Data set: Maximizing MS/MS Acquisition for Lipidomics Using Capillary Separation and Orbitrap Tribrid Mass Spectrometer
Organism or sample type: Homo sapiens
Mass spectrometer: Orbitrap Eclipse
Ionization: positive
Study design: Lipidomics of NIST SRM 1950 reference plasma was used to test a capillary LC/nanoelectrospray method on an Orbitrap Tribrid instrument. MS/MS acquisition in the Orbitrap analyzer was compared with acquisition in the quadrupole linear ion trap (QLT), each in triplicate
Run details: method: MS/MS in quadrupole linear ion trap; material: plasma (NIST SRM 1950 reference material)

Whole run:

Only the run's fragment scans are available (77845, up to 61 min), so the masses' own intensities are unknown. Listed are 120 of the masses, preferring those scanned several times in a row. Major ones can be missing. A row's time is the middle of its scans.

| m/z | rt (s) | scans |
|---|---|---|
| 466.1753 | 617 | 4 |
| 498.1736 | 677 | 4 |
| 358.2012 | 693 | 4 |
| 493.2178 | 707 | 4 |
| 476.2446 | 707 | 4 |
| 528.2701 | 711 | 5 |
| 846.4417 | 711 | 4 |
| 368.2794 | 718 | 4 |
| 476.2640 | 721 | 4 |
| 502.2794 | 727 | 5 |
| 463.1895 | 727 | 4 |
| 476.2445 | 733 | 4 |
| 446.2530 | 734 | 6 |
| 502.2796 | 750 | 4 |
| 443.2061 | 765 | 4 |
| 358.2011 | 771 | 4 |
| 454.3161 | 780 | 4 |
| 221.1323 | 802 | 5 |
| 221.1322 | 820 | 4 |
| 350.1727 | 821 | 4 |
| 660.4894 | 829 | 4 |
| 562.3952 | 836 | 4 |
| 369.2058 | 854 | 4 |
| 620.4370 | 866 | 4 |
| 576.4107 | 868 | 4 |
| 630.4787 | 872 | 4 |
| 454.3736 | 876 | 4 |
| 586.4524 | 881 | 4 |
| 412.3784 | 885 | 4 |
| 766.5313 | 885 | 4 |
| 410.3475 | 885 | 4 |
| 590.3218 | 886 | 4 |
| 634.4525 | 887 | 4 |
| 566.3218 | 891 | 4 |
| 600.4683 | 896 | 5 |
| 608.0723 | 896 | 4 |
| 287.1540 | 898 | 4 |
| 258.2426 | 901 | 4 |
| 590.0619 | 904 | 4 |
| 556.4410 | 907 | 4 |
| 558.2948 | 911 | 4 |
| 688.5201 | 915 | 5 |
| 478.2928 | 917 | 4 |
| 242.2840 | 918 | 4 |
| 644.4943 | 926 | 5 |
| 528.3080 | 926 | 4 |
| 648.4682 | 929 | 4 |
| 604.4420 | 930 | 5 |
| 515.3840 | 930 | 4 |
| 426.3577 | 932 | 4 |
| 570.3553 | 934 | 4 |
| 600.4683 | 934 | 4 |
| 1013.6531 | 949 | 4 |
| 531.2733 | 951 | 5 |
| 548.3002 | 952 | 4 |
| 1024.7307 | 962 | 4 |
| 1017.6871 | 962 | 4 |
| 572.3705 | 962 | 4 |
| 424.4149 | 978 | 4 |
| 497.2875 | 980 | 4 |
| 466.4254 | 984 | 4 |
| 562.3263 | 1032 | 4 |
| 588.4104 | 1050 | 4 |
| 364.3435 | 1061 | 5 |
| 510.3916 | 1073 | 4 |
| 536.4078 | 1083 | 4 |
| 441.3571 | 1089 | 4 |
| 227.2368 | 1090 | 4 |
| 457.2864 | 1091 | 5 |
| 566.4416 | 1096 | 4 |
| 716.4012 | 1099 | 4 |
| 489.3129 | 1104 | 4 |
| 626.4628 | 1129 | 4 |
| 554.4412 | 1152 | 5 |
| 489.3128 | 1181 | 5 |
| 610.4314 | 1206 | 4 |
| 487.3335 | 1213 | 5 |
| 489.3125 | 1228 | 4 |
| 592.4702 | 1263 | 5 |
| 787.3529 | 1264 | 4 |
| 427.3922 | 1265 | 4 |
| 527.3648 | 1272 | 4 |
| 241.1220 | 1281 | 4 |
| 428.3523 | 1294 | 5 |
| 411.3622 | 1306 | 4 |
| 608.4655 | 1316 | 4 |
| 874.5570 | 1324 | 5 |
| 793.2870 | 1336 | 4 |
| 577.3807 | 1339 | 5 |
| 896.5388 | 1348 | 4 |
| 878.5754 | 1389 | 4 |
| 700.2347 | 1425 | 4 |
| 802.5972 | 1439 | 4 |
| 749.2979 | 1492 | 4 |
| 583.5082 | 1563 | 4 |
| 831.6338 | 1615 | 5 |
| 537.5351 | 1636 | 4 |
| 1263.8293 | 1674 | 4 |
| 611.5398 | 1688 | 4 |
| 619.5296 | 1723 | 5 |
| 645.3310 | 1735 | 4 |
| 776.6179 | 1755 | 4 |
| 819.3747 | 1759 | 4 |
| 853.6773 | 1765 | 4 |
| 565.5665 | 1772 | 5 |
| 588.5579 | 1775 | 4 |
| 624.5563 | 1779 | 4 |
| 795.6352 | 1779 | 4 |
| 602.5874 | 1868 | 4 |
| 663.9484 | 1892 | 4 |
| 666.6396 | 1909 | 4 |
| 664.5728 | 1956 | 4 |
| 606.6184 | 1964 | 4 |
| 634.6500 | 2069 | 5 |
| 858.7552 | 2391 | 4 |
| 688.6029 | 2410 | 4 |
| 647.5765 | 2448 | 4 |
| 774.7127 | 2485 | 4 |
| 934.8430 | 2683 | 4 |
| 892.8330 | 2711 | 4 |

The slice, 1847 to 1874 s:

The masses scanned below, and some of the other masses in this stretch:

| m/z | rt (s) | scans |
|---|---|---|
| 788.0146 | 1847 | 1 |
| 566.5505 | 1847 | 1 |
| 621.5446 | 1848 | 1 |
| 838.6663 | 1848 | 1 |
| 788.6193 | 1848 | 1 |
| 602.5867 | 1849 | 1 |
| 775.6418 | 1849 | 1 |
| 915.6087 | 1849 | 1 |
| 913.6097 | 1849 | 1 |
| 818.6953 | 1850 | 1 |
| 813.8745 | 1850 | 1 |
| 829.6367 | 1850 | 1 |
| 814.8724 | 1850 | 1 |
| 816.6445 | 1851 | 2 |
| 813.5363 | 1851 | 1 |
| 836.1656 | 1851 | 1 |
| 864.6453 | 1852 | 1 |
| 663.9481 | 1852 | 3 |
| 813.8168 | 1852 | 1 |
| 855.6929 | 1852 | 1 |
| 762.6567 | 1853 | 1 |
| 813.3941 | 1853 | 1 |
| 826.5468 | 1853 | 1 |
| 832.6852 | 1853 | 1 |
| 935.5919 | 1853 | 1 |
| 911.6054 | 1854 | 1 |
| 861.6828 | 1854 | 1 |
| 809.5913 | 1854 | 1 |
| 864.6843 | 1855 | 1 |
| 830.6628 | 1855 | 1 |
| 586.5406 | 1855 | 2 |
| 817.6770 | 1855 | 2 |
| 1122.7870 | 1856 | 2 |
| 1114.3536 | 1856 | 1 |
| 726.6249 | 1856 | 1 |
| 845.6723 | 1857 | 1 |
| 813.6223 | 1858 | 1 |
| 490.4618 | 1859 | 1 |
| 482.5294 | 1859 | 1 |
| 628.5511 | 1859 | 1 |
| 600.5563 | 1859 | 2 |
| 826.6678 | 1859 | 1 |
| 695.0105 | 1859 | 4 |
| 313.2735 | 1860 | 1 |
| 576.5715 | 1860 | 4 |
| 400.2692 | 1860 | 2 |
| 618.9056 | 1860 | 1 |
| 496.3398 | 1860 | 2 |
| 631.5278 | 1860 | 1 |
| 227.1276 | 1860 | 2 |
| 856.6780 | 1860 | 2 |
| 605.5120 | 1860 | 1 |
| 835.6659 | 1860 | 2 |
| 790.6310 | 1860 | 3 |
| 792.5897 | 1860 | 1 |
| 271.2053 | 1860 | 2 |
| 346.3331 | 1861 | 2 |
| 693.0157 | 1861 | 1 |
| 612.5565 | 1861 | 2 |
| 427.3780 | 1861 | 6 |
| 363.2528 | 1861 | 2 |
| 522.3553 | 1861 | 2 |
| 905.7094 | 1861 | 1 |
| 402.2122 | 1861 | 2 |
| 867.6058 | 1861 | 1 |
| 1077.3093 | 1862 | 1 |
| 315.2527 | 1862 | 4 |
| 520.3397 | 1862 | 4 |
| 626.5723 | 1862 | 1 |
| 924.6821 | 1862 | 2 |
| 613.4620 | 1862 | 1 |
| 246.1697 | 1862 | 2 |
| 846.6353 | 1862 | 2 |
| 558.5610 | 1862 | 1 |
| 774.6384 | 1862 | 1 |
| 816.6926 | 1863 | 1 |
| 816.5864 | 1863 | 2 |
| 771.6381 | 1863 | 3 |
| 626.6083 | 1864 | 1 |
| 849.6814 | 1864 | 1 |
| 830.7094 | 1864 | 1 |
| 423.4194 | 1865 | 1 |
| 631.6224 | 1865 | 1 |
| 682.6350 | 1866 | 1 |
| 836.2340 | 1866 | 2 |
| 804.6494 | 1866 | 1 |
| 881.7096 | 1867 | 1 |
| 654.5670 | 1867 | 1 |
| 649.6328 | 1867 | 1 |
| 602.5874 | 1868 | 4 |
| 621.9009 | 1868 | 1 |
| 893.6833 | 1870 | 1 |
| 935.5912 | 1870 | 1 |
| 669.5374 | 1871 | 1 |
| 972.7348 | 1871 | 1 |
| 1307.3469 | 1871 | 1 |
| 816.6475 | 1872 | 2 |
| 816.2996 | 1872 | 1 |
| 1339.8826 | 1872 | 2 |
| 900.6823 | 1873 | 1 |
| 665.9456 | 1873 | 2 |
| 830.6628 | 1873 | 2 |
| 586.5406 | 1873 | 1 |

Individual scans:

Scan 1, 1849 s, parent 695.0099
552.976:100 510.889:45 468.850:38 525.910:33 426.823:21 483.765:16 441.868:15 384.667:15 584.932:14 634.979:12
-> Reads as inorganic or metal-containing ion. Confidence 0.65.

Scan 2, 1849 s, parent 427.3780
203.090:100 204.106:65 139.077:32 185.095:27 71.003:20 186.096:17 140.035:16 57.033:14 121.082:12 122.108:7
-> Ion formula C26H51O4+; adduct and structure open. This scan alone may not settle the call. Some main peaks are unassigned, so the spectrum may be mixed.

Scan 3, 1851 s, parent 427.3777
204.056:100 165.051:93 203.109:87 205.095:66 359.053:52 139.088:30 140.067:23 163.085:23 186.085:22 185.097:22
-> Ion formula C26H51O4+; adduct and structure open. This scan alone may not settle the call. Some main peaks are unassigned, so the spectrum may be mixed.

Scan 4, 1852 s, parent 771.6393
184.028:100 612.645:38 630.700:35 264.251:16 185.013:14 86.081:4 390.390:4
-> Tentative composition C44H88N2O6P+. This scan alone may not settle the call. Confidence 0.71.
Assigned peaks:
  184.028 C8H9O3P+•

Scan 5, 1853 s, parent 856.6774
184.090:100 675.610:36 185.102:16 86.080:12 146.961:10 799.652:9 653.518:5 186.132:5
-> Tentative composition C49H95NO8P+. This scan alone may not settle the call.

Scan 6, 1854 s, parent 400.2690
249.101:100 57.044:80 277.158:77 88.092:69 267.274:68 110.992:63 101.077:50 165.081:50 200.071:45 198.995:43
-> Tentative composition C21H38NO6+. This scan alone may not settle the call. Some main peaks are unassigned, so the spectrum may be mixed.

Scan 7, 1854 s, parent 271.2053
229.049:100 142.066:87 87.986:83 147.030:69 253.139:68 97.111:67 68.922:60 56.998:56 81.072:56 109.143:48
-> Unknown.

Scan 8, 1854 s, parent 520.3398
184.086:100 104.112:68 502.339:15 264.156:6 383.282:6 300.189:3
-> Tentative composition C26H51NO7P+. Confidence 0.72. Class: Glycerophospholipids.

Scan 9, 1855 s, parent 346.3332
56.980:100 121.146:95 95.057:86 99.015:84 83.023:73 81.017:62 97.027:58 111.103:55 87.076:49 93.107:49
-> Not annotated.

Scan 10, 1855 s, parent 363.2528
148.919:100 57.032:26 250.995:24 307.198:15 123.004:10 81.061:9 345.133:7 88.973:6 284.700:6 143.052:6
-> Tentative composition C22H35O4+. Some main peaks are unassigned, so the spectrum may be mixed.

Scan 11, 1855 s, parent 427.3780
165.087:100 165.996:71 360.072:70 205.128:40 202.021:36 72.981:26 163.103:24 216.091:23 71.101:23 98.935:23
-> Ion formula C26H51O4+; adduct and structure open. This scan alone may not settle the call. Some main peaks are unassigned, so the spectrum may be mixed.

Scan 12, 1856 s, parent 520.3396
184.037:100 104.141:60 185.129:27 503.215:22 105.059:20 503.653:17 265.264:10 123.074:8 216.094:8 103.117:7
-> Tentative composition C26H51NO7P+. This scan alone may not settle the call. Some main peaks are unassigned, so the spectrum may be mixed.

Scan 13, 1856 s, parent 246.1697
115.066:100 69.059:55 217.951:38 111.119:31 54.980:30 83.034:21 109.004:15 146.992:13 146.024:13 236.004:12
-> Tentative composition C12H24NO4+. This scan alone may not settle the call. Some main peaks are unassigned, so the spectrum may be mixed.

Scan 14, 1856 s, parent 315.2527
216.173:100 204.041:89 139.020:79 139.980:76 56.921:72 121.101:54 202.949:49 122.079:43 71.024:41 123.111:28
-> Unknown.

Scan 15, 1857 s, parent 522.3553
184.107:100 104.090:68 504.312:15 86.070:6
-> Ion formula C26H53NO7P+; adduct and structure open. This scan alone may not settle the call. Some main peaks are unassigned, so the spectrum may be mixed.

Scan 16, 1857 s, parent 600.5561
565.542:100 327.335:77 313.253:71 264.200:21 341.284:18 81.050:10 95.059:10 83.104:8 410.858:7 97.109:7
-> A weak lead: Cer 36:0;O4, C36H73NO5, [M+H]+.

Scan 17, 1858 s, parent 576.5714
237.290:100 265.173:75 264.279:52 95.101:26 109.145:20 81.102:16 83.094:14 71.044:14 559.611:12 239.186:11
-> Tentative composition C38H74NO2+. This scan alone may not settle the call. Some main peaks are unassigned, so the spectrum may be mixed.

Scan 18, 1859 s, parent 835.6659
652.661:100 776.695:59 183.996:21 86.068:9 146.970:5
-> Ion C47H93N2NaO6P+, likely [M+Na]+ of C47H93N2O6P; structure open. This scan alone may not settle the call. Confidence 0.89.

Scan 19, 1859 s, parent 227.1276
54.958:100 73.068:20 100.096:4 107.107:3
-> Ion formula C12H19O4+; adduct and structure open. This scan alone may not settle the call. Some main peaks are unassigned, so the spectrum may be mixed.

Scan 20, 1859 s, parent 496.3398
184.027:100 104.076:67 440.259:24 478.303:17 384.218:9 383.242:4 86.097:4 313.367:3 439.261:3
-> Tentative composition C24H51NO7P+. This scan alone may not settle the call. Confidence 0.83.
Assigned peaks:
  184.027 C8H9O3P+•
  86.097 C5H12N+

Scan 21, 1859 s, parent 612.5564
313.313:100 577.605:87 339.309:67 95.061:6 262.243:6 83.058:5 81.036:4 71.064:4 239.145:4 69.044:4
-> Tentative composition C37H74NO5+. This scan alone may not settle the call.

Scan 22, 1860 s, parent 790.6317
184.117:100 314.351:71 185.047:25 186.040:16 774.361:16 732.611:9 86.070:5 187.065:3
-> Tentative composition C44H89NO8P+. Some main peaks are unassigned, so the spectrum may be mixed.

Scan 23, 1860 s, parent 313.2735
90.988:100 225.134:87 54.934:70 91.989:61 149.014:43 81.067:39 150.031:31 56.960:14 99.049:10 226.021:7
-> Tentative composition C19H37O3+. Possibly formed in the source. Some main peaks are unassigned, so the spectrum may be mixed.

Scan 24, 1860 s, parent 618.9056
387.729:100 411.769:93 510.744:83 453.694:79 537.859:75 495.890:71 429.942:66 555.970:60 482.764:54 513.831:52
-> Reads as inorganic or metal-containing ion. Confidence 0.65.

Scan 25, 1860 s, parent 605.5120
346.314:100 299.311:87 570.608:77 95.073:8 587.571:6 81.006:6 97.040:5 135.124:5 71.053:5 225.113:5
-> Tentative composition C36H70NaO5+. This ion alone may not settle the call. Some main peaks are unassigned, so the spectrum may be mixed.

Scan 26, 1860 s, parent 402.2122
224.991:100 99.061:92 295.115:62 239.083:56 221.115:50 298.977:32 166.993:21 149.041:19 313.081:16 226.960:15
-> Reads as siloxane background ion. This scan alone may not settle the call. Confidence 0.93.

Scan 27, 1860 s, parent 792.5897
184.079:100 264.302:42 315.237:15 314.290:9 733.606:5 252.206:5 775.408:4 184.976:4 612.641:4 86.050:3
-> Tentative composition C46H83NO7P+. Some main peaks are unassigned, so the spectrum may be mixed.

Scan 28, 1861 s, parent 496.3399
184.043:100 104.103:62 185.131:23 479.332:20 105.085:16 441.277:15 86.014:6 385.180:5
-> Tentative composition C24H51NO7P+. Confidence 0.85.
Assigned peaks:
  185.131 C14H17+

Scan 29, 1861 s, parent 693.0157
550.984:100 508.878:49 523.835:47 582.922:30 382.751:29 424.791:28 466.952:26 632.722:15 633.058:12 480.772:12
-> Reads as inorganic or metal-containing ion. Confidence 0.65.

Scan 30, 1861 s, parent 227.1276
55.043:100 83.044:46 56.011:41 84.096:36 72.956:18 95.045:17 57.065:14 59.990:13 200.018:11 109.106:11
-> Ion formula C12H19O4+; adduct and structure open. This scan alone may not settle the call. Some main peaks are unassigned, so the spectrum may be mixed.

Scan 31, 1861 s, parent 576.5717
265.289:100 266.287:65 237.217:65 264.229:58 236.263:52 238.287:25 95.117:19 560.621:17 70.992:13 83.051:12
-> Tentative composition C38H74NO2+. Some main peaks are unassigned, so the spectrum may be mixed.

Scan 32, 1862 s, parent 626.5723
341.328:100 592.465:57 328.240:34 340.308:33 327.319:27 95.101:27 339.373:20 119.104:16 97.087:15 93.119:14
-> Tentative composition C38H76NO5+. Some main peaks are unassigned, so the spectrum may be mixed.

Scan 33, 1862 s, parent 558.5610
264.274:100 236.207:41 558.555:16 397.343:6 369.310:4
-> Tentative composition C38H72NO+. This ion alone may not settle the call. Some main peaks are unassigned, so the spectrum may be mixed.

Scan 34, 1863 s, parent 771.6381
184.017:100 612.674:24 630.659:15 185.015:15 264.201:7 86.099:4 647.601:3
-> Tentative composition C44H88N2O6P+. This scan alone may not settle the call.

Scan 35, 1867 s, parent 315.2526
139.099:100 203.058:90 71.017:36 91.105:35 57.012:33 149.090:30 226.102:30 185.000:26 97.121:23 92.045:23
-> Tentative composition C18H35O4+. This scan alone may not settle the call. Some main peaks are unassigned, so the spectrum may be mixed.

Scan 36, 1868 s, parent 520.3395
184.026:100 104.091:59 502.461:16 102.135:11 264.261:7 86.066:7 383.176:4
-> Ion formula C26H51NO7P+; adduct and structure open. This scan alone may not settle the call. Some main peaks are unassigned, so the spectrum may be mixed.

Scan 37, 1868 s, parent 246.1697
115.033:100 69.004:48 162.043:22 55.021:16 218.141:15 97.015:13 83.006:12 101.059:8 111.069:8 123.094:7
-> Tentative composition C12H24NO4+. Some main peaks are unassigned, so the spectrum may be mixed.

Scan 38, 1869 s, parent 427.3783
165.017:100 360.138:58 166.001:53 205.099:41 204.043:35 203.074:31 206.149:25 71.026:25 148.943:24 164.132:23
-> Ion formula C26H51O4+; adduct and structure open. This scan alone may not settle the call. Some main peaks are unassigned, so the spectrum may be mixed.

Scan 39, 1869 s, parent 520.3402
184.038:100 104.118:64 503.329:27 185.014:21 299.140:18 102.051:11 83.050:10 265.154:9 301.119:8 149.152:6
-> Tentative composition C26H51NO7P+. This scan alone may not settle the call.

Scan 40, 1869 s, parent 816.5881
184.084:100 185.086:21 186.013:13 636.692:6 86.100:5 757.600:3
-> Ion formula C46H84NNaO7P+; adduct and structure open. This ion alone may not settle the call.

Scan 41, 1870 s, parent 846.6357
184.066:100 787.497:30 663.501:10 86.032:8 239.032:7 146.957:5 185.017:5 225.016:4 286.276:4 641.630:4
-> Tentative composition C50H89NO7P+. This scan alone may not settle the call.

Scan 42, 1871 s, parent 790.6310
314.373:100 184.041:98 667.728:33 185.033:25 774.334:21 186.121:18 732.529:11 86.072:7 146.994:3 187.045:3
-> Ion formula C44H89NO8P+; adduct and structure open. Some main peaks are unassigned, so the spectrum may be mixed.

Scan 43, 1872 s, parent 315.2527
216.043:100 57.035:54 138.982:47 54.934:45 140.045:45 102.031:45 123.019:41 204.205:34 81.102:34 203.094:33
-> Tentative composition C18H35O4+. This scan alone may not settle the call. Some main peaks are unassigned, so the spectrum may be mixed.

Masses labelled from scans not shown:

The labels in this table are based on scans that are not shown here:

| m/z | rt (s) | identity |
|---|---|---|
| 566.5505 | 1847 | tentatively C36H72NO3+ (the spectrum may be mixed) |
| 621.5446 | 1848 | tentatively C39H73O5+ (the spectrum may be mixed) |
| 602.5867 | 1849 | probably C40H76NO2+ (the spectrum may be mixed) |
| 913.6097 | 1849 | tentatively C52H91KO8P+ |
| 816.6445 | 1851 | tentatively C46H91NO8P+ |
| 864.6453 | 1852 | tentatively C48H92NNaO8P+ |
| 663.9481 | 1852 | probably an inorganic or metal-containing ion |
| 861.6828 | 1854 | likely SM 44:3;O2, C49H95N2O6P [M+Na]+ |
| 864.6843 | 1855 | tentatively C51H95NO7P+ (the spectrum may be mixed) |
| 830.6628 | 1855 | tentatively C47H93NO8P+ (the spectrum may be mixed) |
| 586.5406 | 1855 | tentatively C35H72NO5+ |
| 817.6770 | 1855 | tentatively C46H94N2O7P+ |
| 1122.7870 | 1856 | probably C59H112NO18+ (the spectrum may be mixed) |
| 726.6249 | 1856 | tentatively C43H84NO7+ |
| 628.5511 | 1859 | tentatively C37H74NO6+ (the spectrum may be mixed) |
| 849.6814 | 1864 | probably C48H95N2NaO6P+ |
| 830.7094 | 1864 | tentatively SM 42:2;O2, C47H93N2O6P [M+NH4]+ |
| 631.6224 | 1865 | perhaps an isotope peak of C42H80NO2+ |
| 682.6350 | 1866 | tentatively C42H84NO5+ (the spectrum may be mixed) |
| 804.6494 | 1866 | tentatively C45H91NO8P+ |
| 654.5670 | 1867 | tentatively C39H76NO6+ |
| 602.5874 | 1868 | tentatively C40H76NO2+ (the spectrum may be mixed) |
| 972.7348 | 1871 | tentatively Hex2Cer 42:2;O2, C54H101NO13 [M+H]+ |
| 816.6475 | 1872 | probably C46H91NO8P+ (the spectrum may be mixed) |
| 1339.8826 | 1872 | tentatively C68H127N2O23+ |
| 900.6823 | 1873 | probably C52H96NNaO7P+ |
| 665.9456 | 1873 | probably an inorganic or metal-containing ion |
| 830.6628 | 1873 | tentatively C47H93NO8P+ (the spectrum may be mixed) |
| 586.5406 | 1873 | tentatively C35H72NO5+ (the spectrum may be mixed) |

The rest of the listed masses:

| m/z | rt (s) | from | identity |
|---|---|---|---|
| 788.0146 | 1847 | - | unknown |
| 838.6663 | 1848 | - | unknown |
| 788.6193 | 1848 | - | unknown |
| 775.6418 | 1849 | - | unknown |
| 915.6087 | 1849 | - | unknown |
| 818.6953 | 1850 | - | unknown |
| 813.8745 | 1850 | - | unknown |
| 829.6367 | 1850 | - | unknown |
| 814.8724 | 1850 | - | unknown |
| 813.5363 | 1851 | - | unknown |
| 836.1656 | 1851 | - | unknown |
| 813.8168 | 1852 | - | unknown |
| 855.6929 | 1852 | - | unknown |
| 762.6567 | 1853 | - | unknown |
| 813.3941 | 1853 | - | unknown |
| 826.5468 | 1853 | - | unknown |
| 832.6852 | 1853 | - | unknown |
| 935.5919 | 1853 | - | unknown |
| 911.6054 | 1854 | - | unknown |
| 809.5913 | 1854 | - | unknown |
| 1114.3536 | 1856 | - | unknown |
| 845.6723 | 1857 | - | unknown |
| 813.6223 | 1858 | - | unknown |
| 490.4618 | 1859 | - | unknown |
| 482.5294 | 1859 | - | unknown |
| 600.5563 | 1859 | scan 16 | tentatively Cer 36:0;O4, C36H73NO5 [M+H]+ |
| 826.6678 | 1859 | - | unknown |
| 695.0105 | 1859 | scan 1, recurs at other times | probably an inorganic or metal-containing ion (perhaps background, or a peak's tail) |
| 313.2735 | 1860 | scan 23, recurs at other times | tentatively C19H37O3+ (the spectrum may be mixed) (perhaps background, or a peak's tail) |
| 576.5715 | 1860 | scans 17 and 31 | tentatively C38H74NO2+ (the spectrum may be mixed) |
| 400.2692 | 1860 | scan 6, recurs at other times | tentatively C21H38NO6+ (the spectrum may be mixed) (perhaps background, or a peak's tail) |
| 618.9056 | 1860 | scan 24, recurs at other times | probably an inorganic or metal-containing ion (perhaps background, or a peak's tail) |
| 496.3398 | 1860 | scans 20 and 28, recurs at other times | tentatively C24H51NO7P+ (perhaps background, or a peak's tail) |
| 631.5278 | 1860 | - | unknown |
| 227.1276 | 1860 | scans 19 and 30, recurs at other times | probably C12H19O4+ (the spectrum may be mixed) (perhaps background, or a peak's tail) |
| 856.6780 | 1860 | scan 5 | tentatively C49H95NO8P+ |
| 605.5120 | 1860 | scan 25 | tentatively C36H70NaO5+ (the spectrum may be mixed) |
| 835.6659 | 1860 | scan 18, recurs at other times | probably C47H93N2O6P [M+Na]+ (perhaps background, or a peak's tail) |
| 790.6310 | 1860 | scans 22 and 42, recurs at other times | tentatively C44H89NO8P+ (the spectrum may be mixed) (perhaps background, or a peak's tail) |
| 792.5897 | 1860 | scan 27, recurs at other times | tentatively C46H83NO7P+ (the spectrum may be mixed) (perhaps background, or a peak's tail) |
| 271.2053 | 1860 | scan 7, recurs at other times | unknown (perhaps background, or a peak's tail) |
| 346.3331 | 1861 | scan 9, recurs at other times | unknown (perhaps background, or a peak's tail) |
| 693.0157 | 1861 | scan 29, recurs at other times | probably an inorganic or metal-containing ion (perhaps background, or a peak's tail) |
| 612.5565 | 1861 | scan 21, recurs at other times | tentatively C37H74NO5+ (perhaps background, or a peak's tail) |
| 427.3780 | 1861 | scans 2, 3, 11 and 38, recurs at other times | probably C26H51O4+ (the spectrum may be mixed) (perhaps background, or a peak's tail) |
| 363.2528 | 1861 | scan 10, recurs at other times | tentatively C22H35O4+ (the spectrum may be mixed) (perhaps background, or a peak's tail) |
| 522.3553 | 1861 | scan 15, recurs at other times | probably C26H53NO7P+ (the spectrum may be mixed) (perhaps background, or a peak's tail) |
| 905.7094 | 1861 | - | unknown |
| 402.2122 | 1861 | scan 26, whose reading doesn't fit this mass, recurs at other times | unknown (perhaps background, or a peak's tail) |
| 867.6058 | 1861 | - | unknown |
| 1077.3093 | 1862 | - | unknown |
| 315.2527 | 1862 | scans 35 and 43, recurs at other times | tentatively C18H35O4+ (the spectrum may be mixed) (perhaps background, or a peak's tail) |
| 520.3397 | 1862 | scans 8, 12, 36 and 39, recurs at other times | tentatively C26H51NO7P+ (perhaps background, or a peak's tail) |
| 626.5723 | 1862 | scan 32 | tentatively C38H76NO5+ (the spectrum may be mixed) |
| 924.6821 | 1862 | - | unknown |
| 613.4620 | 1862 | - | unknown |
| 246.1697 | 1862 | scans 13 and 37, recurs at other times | tentatively C12H24NO4+ (the spectrum may be mixed) (perhaps background, or a peak's tail) |
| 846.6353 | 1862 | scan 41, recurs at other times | tentatively C50H89NO7P+ (perhaps background, or a peak's tail) |
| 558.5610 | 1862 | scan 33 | tentatively C38H72NO+ (the spectrum may be mixed) |
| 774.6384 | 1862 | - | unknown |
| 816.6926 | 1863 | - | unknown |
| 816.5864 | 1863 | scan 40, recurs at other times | probably C46H84NNaO7P+ (perhaps background, or a peak's tail) |
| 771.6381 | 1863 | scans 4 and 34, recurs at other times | tentatively C44H88N2O6P+ (perhaps background, or a peak's tail) |
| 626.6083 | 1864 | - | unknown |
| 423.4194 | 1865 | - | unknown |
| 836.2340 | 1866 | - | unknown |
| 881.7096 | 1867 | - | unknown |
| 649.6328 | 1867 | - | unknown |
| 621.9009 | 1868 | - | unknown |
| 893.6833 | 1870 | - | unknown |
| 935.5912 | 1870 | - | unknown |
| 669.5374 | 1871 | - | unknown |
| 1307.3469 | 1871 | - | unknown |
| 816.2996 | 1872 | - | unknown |